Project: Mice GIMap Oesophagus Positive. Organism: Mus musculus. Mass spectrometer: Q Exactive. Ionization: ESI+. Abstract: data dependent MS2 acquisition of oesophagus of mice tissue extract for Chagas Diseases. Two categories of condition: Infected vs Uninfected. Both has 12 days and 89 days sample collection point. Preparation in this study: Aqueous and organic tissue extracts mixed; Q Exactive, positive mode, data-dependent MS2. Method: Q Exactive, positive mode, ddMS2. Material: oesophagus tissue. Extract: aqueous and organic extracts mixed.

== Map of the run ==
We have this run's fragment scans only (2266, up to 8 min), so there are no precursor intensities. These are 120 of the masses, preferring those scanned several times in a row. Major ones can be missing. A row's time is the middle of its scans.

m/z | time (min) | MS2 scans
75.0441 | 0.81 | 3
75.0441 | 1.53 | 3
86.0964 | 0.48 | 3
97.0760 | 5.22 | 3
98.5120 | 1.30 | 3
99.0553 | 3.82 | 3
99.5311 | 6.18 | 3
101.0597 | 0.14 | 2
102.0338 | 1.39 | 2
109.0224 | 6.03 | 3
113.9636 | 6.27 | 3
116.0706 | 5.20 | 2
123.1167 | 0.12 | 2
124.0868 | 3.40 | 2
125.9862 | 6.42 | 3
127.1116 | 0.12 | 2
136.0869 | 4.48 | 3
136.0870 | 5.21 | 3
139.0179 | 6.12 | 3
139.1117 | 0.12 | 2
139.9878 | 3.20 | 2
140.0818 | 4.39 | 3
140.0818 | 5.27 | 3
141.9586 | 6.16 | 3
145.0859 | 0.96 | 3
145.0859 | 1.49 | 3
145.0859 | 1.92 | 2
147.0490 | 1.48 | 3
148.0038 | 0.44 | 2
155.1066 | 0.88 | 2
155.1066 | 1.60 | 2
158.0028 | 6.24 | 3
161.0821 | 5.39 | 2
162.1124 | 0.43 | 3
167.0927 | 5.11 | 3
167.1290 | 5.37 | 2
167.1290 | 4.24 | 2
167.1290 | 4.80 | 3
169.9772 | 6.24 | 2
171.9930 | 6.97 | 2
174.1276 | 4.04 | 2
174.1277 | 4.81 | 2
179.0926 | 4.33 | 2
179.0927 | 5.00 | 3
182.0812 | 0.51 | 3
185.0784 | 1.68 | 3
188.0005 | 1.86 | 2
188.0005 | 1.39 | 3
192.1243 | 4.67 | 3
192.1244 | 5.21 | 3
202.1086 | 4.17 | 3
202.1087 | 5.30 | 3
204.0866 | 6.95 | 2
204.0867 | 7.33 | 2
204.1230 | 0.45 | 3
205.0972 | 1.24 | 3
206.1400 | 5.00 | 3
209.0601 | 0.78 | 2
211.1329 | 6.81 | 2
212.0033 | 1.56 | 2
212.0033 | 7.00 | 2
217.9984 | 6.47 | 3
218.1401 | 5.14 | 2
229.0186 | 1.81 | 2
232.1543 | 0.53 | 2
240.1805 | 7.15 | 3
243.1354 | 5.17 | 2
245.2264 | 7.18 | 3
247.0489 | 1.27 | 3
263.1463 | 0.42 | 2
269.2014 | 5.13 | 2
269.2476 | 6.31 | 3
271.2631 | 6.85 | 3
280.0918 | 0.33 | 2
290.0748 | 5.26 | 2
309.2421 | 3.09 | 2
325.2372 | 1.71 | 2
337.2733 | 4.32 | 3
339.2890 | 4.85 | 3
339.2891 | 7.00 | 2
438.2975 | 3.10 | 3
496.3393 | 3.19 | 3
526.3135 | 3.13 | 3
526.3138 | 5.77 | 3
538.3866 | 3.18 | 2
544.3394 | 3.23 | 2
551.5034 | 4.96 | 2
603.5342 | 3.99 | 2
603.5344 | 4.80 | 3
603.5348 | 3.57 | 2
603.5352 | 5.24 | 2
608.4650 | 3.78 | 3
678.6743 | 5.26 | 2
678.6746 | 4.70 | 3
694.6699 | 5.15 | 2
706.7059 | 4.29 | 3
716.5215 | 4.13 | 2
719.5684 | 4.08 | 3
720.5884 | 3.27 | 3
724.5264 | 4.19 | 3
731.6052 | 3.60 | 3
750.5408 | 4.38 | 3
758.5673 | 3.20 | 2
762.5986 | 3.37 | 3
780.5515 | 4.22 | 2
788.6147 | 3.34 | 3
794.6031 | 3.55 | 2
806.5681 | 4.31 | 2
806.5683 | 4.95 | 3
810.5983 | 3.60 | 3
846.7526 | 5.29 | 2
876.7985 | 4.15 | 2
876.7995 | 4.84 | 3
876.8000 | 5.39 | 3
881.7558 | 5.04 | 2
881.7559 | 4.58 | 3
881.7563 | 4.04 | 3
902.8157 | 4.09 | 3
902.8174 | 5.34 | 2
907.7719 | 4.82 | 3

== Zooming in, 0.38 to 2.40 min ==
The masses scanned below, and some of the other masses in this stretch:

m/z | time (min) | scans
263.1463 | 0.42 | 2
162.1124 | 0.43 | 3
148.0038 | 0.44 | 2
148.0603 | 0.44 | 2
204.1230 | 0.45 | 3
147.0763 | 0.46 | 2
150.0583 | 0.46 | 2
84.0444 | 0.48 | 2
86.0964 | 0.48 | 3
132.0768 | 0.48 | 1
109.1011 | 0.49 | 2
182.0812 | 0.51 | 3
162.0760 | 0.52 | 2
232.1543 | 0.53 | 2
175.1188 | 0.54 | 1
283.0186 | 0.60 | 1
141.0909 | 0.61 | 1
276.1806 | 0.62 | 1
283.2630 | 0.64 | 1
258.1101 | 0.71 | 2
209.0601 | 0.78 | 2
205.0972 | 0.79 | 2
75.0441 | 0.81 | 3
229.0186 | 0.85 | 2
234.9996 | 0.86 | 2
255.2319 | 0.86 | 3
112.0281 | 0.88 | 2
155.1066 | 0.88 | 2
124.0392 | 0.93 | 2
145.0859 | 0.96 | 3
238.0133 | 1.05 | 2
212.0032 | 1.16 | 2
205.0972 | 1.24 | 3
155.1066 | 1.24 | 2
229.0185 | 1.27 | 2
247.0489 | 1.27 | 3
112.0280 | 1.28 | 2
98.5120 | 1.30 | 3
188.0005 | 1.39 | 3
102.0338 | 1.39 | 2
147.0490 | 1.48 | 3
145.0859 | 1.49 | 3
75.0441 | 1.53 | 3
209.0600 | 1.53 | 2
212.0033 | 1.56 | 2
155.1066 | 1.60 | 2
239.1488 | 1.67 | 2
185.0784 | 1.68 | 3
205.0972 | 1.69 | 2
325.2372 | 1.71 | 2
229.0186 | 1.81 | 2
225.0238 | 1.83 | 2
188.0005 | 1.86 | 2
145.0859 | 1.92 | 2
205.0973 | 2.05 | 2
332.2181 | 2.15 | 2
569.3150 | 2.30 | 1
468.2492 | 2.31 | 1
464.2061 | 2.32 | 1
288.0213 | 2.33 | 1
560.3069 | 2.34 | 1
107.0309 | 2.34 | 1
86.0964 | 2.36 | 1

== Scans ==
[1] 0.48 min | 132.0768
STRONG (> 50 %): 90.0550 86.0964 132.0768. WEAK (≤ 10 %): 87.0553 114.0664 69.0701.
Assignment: [M+H]+ of C4H9N3O2, probably Creatine, CN(CC(=O)O)C(=N)N. (p = 0.88). Likely class: Carboxylic acids and derivatives.
Candidates for C4H9N3O2 [M+H]+, with the chance of each:
  88% Creatine, CN(CC(=O)O)C(=N)N
  12% other
Assigned peaks:
  m/z 132.0768 precursor
  m/z 90.0550 C3H8NO2+ (loss of CH2N2)

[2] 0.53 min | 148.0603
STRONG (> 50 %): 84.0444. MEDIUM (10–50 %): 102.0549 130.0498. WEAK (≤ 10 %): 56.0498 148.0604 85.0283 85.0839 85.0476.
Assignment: C5H9NO4, seen as [M+H]+. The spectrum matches glutamic acid, O=C(O)CCC(N)C(=O)O (MSI level 2). A positional isomer or stereoisomer could give the same spectrum. Compound class: Carboxylic acids and derivatives.
Assigned peaks:
  m/z 148.0604 precursor
  m/z 130.0498 C5H8NO3+ (loss of H2O)
  m/z 102.0549 C4H8NO2+ (loss of CH2O2)
  m/z 85.0283 C4H5O2+ (loss of CH5NO2)
  m/z 84.0444 C4H6NO+ (loss of CH2O2 + H2O)
  m/z 56.0498 C3H6N+ (loss of C2H4O4)

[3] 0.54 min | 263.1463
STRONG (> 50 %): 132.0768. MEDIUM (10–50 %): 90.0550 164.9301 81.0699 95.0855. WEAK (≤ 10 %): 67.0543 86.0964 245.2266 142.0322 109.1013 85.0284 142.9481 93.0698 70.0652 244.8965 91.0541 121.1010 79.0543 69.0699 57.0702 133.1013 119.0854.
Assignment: Appears at about the same time as scan 1, and the two masses fit one molecule, C4H9N3O2, as [M+H]+ there and [2M+H]+ here. That would make the ion C8H19N6O4+.
Assigned peaks:
  m/z 132.0768 C4H10N3O2+
  m/z 90.0550 C3H8NO2+
  m/z 86.0964 C5H12N+
  m/z 85.0284 C4H5O2+
  m/z 70.0652 C4H8N+

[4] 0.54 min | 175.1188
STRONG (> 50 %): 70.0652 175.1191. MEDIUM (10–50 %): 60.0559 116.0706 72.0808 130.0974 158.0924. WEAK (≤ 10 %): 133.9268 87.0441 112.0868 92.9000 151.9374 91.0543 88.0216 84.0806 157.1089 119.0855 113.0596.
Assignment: [M+H]+ of Arginine (C6H14N4O2); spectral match. N=C(N)NCCCC(N)C(=O)O. Compound class: Carboxylic acids and derivatives.
Assigned peaks:
  m/z 175.1191 precursor
  m/z 158.0924 C6H12N3O2+ (loss of NH3)
  m/z 130.0974 C5H12N3O+ (loss of CH3NO)
  m/z 116.0706 C5H10NO2+ from *CCCC(N)C(=O)O
  m/z 112.0868 C5H10N3+ (loss of CH5NO2)
  m/z 72.0808 C4H10N+
  m/z 70.0652 C4H8N+

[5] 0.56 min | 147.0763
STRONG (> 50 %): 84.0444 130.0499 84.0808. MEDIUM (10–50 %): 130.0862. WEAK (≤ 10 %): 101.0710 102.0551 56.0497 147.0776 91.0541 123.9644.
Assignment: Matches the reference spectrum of Glutamine. Formula C5H10N2O3, ion [M+H]+, structure N=C(O)CCC(N)C(=O)O. Regioisomers cannot be ruled out by MS2. Class: Organic acids and derivatives > Carboxylic acids and derivatives.
Assigned peaks:
  m/z 147.0776 precursor
  m/z 130.0499 C5H8NO3+ (loss of NH3)
  m/z 102.0551 C4H8NO2+ (loss of CH3NO)
  m/z 101.0710 C4H9N2O+ (loss of CH2O2)
  m/z 84.0444 C4H6NO+ (loss of CH5NO2)
  m/z 56.0497 C3H6N+ (loss of C2H5NO3)

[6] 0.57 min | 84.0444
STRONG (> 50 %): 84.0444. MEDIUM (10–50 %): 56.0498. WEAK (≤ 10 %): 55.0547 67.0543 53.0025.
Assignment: Composition C4H6NO+; not identified further. May be an in-source fragment. (p = 0.99).
Assigned peaks:
  m/z 84.0444 precursor
  m/z 56.0498 C3H6N+ (loss of CO)

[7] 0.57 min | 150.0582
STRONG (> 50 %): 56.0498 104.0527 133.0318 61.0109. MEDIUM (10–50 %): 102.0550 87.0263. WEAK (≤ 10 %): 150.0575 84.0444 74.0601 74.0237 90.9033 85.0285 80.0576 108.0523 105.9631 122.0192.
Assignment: Neutral formula C5H11NO2S ([M+H]+); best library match Methionine, SMILES CSCCC(N)C(=O)O. Regioisomers cannot be ruled out by MS2. (Organic acids and derivatives > Carboxylic acids and derivatives).
Assigned peaks:
  m/z 150.0575 precursor
  m/z 133.0318 C5H9O2S+ (loss of NH3)
  m/z 104.0527 C4H10NS+ (loss of CH2O2)
  m/z 102.0550 C4H8NO2+ (loss of CH4S)
  m/z 87.0263 C4H7S+ (loss of CH5NO2)
  m/z 85.0285 C4H5O2+
  m/z 84.0444 C4H6NO+
  m/z 74.0601 C3H8NO+ (loss of C2H4OS)
  m/z 74.0237 C2H4NO2+ (loss of C3H8S)
  m/z 61.0109 C2H5S+ (loss of C3H7NO2)
  m/z 56.0498 C3H6N+ (loss of C2H6O2S)

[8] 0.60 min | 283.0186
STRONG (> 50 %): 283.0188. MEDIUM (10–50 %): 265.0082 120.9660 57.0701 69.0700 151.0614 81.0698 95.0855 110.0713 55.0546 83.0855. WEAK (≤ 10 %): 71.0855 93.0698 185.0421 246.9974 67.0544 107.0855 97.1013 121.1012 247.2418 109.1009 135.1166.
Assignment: Ion C6H13NaO9P+, likely [M+Na]+ of C6H13O9P; structure open. (p = 0.96).
Assigned peaks:
  m/z 283.0188 precursor
  m/z 265.0082 C6H11NaO8P+ (loss of H2O)
  m/z 185.0421 C6H10NaO5+ (loss of H3PO4)
  m/z 69.0700 C5H9+
  m/z 67.0544 C5H7+
  m/z 57.0701 C4H9+
  m/z 55.0546 C4H7+

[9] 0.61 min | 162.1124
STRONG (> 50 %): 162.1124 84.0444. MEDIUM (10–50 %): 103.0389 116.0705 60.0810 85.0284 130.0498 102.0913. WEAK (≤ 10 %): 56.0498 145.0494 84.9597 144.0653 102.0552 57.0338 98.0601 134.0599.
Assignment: Composition C7H16NO3+; not identified further. (p = 1.00). Likely class: Organonitrogen compounds.
Assigned peaks:
  m/z 162.1124 precursor
  m/z 116.0705 C5H10NO2+ (loss of C2H6O)
  m/z 103.0389 C4H7O3+ (loss of C3H9N)
  m/z 102.0913 C5H12NO+ (loss of C2H4O2)
  m/z 85.0284 C4H5O2+
  m/z 84.0444 C4H6NO+
  m/z 60.0810 C3H10N+
  m/z 56.0498 C3H6N+

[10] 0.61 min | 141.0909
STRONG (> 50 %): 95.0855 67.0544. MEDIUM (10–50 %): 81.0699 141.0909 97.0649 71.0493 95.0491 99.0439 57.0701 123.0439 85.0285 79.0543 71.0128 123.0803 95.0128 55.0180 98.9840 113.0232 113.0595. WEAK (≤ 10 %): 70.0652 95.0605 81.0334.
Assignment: Ion C8H13O2+, likely [M+H]+ of C8H12O2; structure open. (p = 0.72).
Candidates for C8H14O3 [M+H-H2O]+, with the chance of each:
  10% 2-Oxooctanoic acid, CCCCCCC(=O)C(=O)O
  4% 4-keto-n-caprylic acid, CCCCC(=O)CCC(=O)O
  86% other
Assigned peaks:
  m/z 141.0909 precursor
  m/z 123.0803 C8H11O+ (loss of H2O)
  m/z 113.0595 C6H9O2+ (loss of C2H4)
  m/z 99.0439 C5H7O2+ (loss of C3H6)
  m/z 97.0649 C6H9O+ (loss of C2H4O)
  m/z 95.0855 C7H11+ (loss of CH2O2)
  m/z 95.0491 C6H7O+ (loss of C2H6O)
  m/z 85.0285 C4H5O2+ (loss of C4H8)
  m/z 81.0699 C6H9+ (loss of C2H4O2)
  m/z 81.0334 C5H5O+ (loss of C3H8O)
  m/z 79.0543 C6H7+ (loss of C2H6O2)
  m/z 71.0493 C4H7O+ (loss of C4H6O)
  m/z 71.0128 C3H3O2+ (loss of C5H10)
  m/z 67.0544 C5H7+ (loss of C3H6O2)
  m/z 57.0701 C4H9+ (loss of C4H4O2)
  m/z 55.0180 C3H3O+ (loss of C5H10O)

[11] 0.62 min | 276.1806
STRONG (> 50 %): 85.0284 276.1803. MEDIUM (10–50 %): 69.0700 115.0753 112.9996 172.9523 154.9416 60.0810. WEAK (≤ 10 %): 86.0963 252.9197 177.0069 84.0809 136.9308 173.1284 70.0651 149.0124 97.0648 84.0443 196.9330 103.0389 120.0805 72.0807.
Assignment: Level 3: CAR 6:0;O | C13H25NO5 | [M+H]+. Only the carbons, unsaturation and extra oxygens of the chain are known.
Assigned peaks:
  m/z 276.1803 precursor
  m/z 115.0753 C6H11O2+
  m/z 97.0648 C6H9O+
  m/z 86.0963 C5H12N+
  m/z 85.0284 C4H5O2+
  m/z 84.0809 C5H10N+
  m/z 84.0443 C4H6NO+
  m/z 70.0651 C4H8N+
  m/z 69.0700 C5H9+
  m/z 60.0810 C3H10N+

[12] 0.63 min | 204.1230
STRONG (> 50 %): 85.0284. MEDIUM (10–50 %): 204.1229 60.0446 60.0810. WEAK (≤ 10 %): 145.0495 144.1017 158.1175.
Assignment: Composition C9H18NO4+; not identified further. (p = 1.00). Likely class: Carboxylic acids and derivatives.
Assigned peaks:
  m/z 204.1229 precursor
  m/z 145.0495 C6H9O4+ (loss of C3H9N)
  m/z 85.0284 C4H5O2+
  m/z 60.0810 C3H10N+
  m/z 60.0446 C2H6NO+

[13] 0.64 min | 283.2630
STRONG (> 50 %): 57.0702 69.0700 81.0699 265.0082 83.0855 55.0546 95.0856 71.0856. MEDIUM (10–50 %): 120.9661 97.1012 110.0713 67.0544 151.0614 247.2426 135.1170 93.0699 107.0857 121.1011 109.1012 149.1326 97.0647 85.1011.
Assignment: Level 3: C18H34O2 | [M+H]+ | FA 18:1 or isomer. Double-bond position and branching are not determined. Class: fatty acid.
Assigned peaks:
  m/z 247.2426 C18H31+ (loss of 2 H2O)
  m/z 149.1326 C11H17+
  m/z 135.1170 C10H15+
  m/z 121.1011 C9H13+
  m/z 109.1012 C8H13+
  m/z 107.0857 C8H11+
  m/z 97.1012 C7H13+
  m/z 97.0647 C6H9O+
  m/z 95.0856 C7H11+
  m/z 93.0699 C7H9+
  m/z 85.1011 C6H13+
  m/z 83.0855 C6H11+
  m/z 81.0699 C6H9+
  m/z 71.0856 C5H11+
  m/z 69.0700 C5H9+
  m/z 67.0544 C5H7+
  m/z 57.0702 C4H9+
  m/z 55.0546 C4H7+

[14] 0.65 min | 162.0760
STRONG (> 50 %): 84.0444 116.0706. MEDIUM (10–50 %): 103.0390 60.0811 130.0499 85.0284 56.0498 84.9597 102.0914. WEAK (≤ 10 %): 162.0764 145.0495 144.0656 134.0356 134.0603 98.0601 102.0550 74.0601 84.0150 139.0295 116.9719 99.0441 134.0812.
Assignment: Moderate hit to Glutamic acid gamma methyl ester, COC(=O)CCC(N)C(=O)O; C6H11NO4 as [M+H]+. The formula is firmer than the structure.
Assigned peaks:
  m/z 162.0764 precursor
  m/z 145.0495 C6H9O4+ (loss of NH3)
  m/z 144.0656 C6H10NO3+ (loss of H2O)
  m/z 130.0499 C5H8NO3+ (loss of CH4O)
  m/z 116.0706 C5H10NO2+ (loss of CH2O2)
  m/z 103.0390 C4H7O3+ (loss of C2H5NO)
  m/z 102.0550 C4H8NO2+ (loss of C2H4O2)
  m/z 99.0441 C5H7O2+ (loss of CH5NO2)
  m/z 98.0601 C5H8NO+ (loss of CH2O2 + H2O)
  m/z 85.0284 C4H5O2+ (loss of C2H7NO2)
  m/z 84.0444 C4H6NO+ (loss of C2H6O3)
  m/z 56.0498 C3H6N+

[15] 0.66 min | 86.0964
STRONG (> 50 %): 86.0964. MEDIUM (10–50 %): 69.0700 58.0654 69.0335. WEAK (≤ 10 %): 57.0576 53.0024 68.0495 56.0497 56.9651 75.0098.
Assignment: Composition C5H12N+; not identified further. (p = 1.00).
Assigned peaks:
  m/z 86.0964 precursor
  m/z 69.0700 C5H9+ (loss of NH3)
  m/z 58.0654 C3H8N+ (loss of C2H4)
  m/z 56.0497 C3H6N+ (loss of C2H6)

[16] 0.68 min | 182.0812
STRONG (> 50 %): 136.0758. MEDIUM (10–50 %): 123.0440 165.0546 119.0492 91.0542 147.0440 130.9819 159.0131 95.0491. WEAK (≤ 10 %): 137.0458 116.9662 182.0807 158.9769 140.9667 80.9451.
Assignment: Composition C9H12NO3+; not identified further. (p = 1.00). Likely class: Carboxylic acids and derivatives.
Assigned peaks:
  m/z 182.0807 precursor
  m/z 165.0546 C9H9O3+ (loss of NH3)
  m/z 147.0440 C9H7O2+ (loss of H2O + NH3)
  m/z 136.0758 C8H10NO+ (loss of CH2O2)
  m/z 123.0440 C7H7O2+ (loss of C2H5NO)
  m/z 119.0492 C8H7O+ (loss of CH5NO2)
  m/z 95.0491 C6H7O+ (loss of C3H5NO2)
  m/z 91.0542 C7H7+ (loss of C2H5NO3)

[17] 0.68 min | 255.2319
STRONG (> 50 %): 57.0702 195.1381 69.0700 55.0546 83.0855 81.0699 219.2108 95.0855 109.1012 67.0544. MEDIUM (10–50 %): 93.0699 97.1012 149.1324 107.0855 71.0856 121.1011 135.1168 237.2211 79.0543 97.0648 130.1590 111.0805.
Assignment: Composition C16H31O2+; not identified further. (p = 1.00). Likely class: Fatty Acyls.
Assigned peaks:
  m/z 237.2211 C16H29O+ (loss of H2O)
  m/z 219.2108 C16H27+ (loss of 2 H2O)
  m/z 135.1168 C10H15+
  m/z 121.1011 C9H13+
  m/z 111.0805 C7H11O+
  m/z 109.1012 C8H13+
  m/z 107.0855 C8H11+
  m/z 97.1012 C7H13+
  m/z 97.0648 C6H9O+
  m/z 95.0855 C7H11+
  m/z 93.0699 C7H9+
  m/z 83.0855 C6H11+
  m/z 81.0699 C6H9+
  m/z 79.0543 C6H7+
  m/z 71.0856 C5H11+
  m/z 69.0700 C5H9+
  m/z 67.0544 C5H7+
  m/z 57.0702 C4H9+
  m/z 55.0546 C4H7+

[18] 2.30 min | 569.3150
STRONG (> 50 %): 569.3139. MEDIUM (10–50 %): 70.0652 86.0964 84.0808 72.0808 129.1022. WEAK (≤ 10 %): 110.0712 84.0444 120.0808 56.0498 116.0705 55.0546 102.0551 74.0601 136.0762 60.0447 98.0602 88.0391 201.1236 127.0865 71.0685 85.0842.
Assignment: Small ions: 129.1022 C6H13N2O+, 120.0808 C8H10N+, 116.0705 C5H10NO2+, 110.0712 C5H8N3+, 86.0964 C5H12N+, 84.0808 C5H10N+, 84.0444 C4H6NO+, 72.0808 C4H10N+, 70.0652 C4H8N+, 56.0498 C3H6N+, 55.0546 C4H7+. Possible markers: 110.0712 (histidine immonium), 86.0964 (leucine or isoleucine immonium), 84.0808 (lysine or pipecolate immonium). Ranked ion formulas (unconfirmed): C31H45N4O4S+, score 0.21; C23H41N10O7+, score 0.10.

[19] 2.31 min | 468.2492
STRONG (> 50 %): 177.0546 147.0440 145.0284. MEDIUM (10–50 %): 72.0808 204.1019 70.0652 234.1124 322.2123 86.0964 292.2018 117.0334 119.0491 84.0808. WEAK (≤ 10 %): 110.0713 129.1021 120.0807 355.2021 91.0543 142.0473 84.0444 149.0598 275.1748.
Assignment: Ranked ion formulas (unconfirmed): C26H34N3O5+, score 0.90. If right, neutral C26H33N3O5, [M+H]+. Assuming C26H34N3O5+: assigned product ions: 355.2021 C21H27N2O3+, 322.2123 C17H28N3O3+, 292.2018 C16H26N3O2+, 275.1748 C16H23N2O2+, 234.1124 C13H16NO3+, 204.1019 C12H14NO2+, 177.0546 C10H9O3+, 149.0598 C9H9O2+, 147.0440 C9H7O2+, 145.0284 C9H5O2+, 129.1021 C6H13N2O+, 120.0807 C8H10N+, 119.0491 C8H7O+, 117.0334 C8H5O+, 110.0713 C5H8N3+, 91.0543 C7H7+, 86.0964 C5H12N+, 84.0808 C5H10N+, 84.0444 C4H6NO+, 72.0808 C4H10N+, 70.0652 C4H8N+. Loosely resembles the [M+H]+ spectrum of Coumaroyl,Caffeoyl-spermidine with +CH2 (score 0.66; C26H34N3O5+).

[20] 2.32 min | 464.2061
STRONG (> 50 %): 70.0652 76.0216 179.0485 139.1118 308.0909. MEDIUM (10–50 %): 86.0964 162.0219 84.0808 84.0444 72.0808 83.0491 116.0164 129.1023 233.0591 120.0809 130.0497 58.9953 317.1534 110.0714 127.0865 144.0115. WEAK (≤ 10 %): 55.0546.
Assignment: [M+H]+ of C19H33N3O8S; probably 4-hydroxynonenal glutathione, CCCCCC(O)C(CC=O)SCC(NC(=O)CCC(N)C(=O)O)C(=O)NCC(=O)O or a near isomer. (p = 0.84). Likely class: Carboxylic acids and derivatives.
Assigned peaks:
  m/z 317.1534 C14H25N2O4S+
  m/z 308.0909 C10H18N3O6S+
  m/z 162.0219 C5H8NO3S+
  m/z 144.0115 C5H6NO2S+
  m/z 139.1118 C9H15O+
  m/z 130.0497 C5H8NO3+
  m/z 129.1023 C6H13N2O+
  m/z 127.0865 C6H11N2O+
  m/z 120.0809 C8H10N+
  m/z 116.0164 C4H6NOS+
  m/z 110.0714 C5H8N3+
  m/z 86.0964 C5H12N+
  m/z 84.0808 C5H10N+
  m/z 84.0444 C4H6NO+
  m/z 83.0491 C5H7O+
  m/z 76.0216 C2H6NS+
  m/z 72.0808 C4H10N+
  m/z 70.0652 C4H8N+
  m/z 58.9953 C2H3S+
  m/z 55.0546 C4H7+

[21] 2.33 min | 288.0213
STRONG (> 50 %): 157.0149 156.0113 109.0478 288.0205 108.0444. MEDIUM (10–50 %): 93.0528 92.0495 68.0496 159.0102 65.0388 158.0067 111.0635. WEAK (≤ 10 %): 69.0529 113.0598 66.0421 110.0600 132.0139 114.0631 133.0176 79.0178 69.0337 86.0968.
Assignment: Ion C10H11ClN3O3S+, likely [M+H]+ of C10H10ClN3O3S; structure open. A better scan would help confirm this. (p = 0.73).
Candidates for C10H10ClN3O3S [M+H]+, with the chance of each:
  47% Cc1onc(NS(=O)(=O)c2ccc(N)cc2)c1Cl
  53% other
Assigned peaks:
  m/z 288.0205 precursor
  m/z 159.0102 C6H7O3S+
  m/z 156.0113 C6H6NO2S+
  m/z 113.0598 C6H9O2+
  m/z 110.0600 C6H8NO+
  m/z 108.0444 C6H6NO+
  m/z 92.0495 C6H6N+
  m/z 68.0496 C4H6N+
  m/z 65.0388 C5H5+

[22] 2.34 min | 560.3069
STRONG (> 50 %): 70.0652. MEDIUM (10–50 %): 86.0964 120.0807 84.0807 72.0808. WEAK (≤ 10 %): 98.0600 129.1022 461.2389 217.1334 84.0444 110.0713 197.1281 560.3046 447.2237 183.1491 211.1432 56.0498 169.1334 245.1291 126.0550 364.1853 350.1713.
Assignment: Small ions: 129.1022 C6H13N2O+, 120.0807 C8H10N+, 110.0713 C5H8N3+, 98.0600 C5H8NO+, 86.0964 C5H12N+, 84.0807 C5H10N+, 84.0444 C4H6NO+, 72.0808 C4H10N+, 70.0652 C4H8N+. Possible markers: 120.0807 (phenylalanine immonium), 86.0964 (leucine or isoleucine immonium), 84.0807 (lysine or pipecolate immonium). Ranked ion formulas (unconfirmed): C28H42N5O7+, score 0.12.

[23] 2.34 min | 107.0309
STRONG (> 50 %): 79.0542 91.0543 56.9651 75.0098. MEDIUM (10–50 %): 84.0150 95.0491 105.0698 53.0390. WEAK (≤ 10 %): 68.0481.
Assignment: Unknown.

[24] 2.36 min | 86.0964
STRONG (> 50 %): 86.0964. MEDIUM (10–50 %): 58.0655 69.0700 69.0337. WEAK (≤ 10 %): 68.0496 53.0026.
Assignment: Ion C5H12N+, likely [M+H]+ of C5H11N; structure open. (p = 0.77).
Assigned peaks:
  m/z 86.0964 precursor
  m/z 69.0700 C5H9+ (loss of NH3)
  m/z 58.0655 C3H8N+ (loss of C2H4)

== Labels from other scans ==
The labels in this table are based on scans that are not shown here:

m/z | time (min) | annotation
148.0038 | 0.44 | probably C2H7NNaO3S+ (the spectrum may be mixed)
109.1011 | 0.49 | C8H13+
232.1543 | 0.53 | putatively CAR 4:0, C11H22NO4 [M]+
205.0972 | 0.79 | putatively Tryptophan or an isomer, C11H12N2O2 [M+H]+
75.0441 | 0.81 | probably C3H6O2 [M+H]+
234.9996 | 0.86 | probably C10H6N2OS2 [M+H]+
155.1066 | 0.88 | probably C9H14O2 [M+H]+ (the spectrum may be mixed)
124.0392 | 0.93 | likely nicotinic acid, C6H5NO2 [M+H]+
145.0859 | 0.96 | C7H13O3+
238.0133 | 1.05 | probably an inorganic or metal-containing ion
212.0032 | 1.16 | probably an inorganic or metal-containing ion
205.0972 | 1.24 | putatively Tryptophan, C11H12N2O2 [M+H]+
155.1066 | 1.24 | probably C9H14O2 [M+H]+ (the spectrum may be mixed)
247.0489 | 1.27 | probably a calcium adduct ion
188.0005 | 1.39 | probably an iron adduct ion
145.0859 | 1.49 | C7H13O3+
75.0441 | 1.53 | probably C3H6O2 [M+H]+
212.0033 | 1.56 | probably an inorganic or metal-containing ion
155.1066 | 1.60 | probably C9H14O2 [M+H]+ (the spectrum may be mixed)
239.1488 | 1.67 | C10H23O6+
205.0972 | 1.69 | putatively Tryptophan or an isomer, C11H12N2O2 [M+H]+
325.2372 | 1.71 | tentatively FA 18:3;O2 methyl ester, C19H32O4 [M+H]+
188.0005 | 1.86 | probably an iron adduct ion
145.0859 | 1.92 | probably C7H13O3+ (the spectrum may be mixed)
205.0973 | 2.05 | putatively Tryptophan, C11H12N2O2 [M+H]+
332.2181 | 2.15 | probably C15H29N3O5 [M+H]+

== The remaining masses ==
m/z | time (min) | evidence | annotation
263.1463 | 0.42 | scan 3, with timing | probably [2M+H]+ of the molecule that gives 132.0768 (likely Creatine)
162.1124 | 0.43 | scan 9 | C7H16NO3+
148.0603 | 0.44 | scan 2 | putatively glutamic acid, C5H9NO4 [M+H]+
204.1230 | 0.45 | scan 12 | C9H18NO4+
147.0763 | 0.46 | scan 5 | putatively Glutamine, C5H10N2O3 [M+H]+
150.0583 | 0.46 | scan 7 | putatively Methionine, C5H11NO2S [M+H]+
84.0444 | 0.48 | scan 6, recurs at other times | C4H6NO+ (perhaps background, or a peak's tail)
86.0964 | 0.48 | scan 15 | C5H12N+
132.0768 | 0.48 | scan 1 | likely Creatine, C4H9N3O2 [M+H]+
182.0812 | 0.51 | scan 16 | C9H12NO3+
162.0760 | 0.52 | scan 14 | tentatively Glutamic acid gamma methyl ester or an isomer, C6H11NO4 [M+H]+
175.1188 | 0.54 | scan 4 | putatively Arginine, C6H14N4O2 [M+H]+
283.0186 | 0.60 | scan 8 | probably C6H13O9P [M+Na]+
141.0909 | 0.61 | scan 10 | probably C8H12O2 [M+H]+
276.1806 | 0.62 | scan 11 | CAR 6:0;O, C13H25NO5 [M+H]+
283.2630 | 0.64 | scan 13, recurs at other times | tentatively FA 18:1 or an isomer, C18H34O2 [M+H]+ (perhaps background, or a peak's tail)
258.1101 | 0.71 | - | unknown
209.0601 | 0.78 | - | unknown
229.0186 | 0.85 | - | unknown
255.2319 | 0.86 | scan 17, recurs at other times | C16H31O2+ (perhaps background, or a peak's tail)
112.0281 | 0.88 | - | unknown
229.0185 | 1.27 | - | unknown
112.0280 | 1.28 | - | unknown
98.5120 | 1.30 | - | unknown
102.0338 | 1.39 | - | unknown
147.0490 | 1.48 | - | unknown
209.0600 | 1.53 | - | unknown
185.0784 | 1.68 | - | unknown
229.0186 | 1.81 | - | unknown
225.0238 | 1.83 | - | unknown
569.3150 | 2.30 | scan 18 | unknown
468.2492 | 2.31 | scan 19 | unknown
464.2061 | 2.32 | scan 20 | likely 4-hydroxynonenal glutathione or an isomer, C19H33N3O8S [M+H]+
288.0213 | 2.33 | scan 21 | probably C10H10ClN3O3S [M+H]+
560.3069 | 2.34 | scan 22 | unknown
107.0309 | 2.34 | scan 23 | unknown
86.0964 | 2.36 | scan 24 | probably C5H11N [M+H]+

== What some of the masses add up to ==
- At 0.48 min, 2 masses probably come from one molecule, likely Creatine (C4H9N3O2): 132.0768 [M+H]+ and 263.1463 [2M+H]+.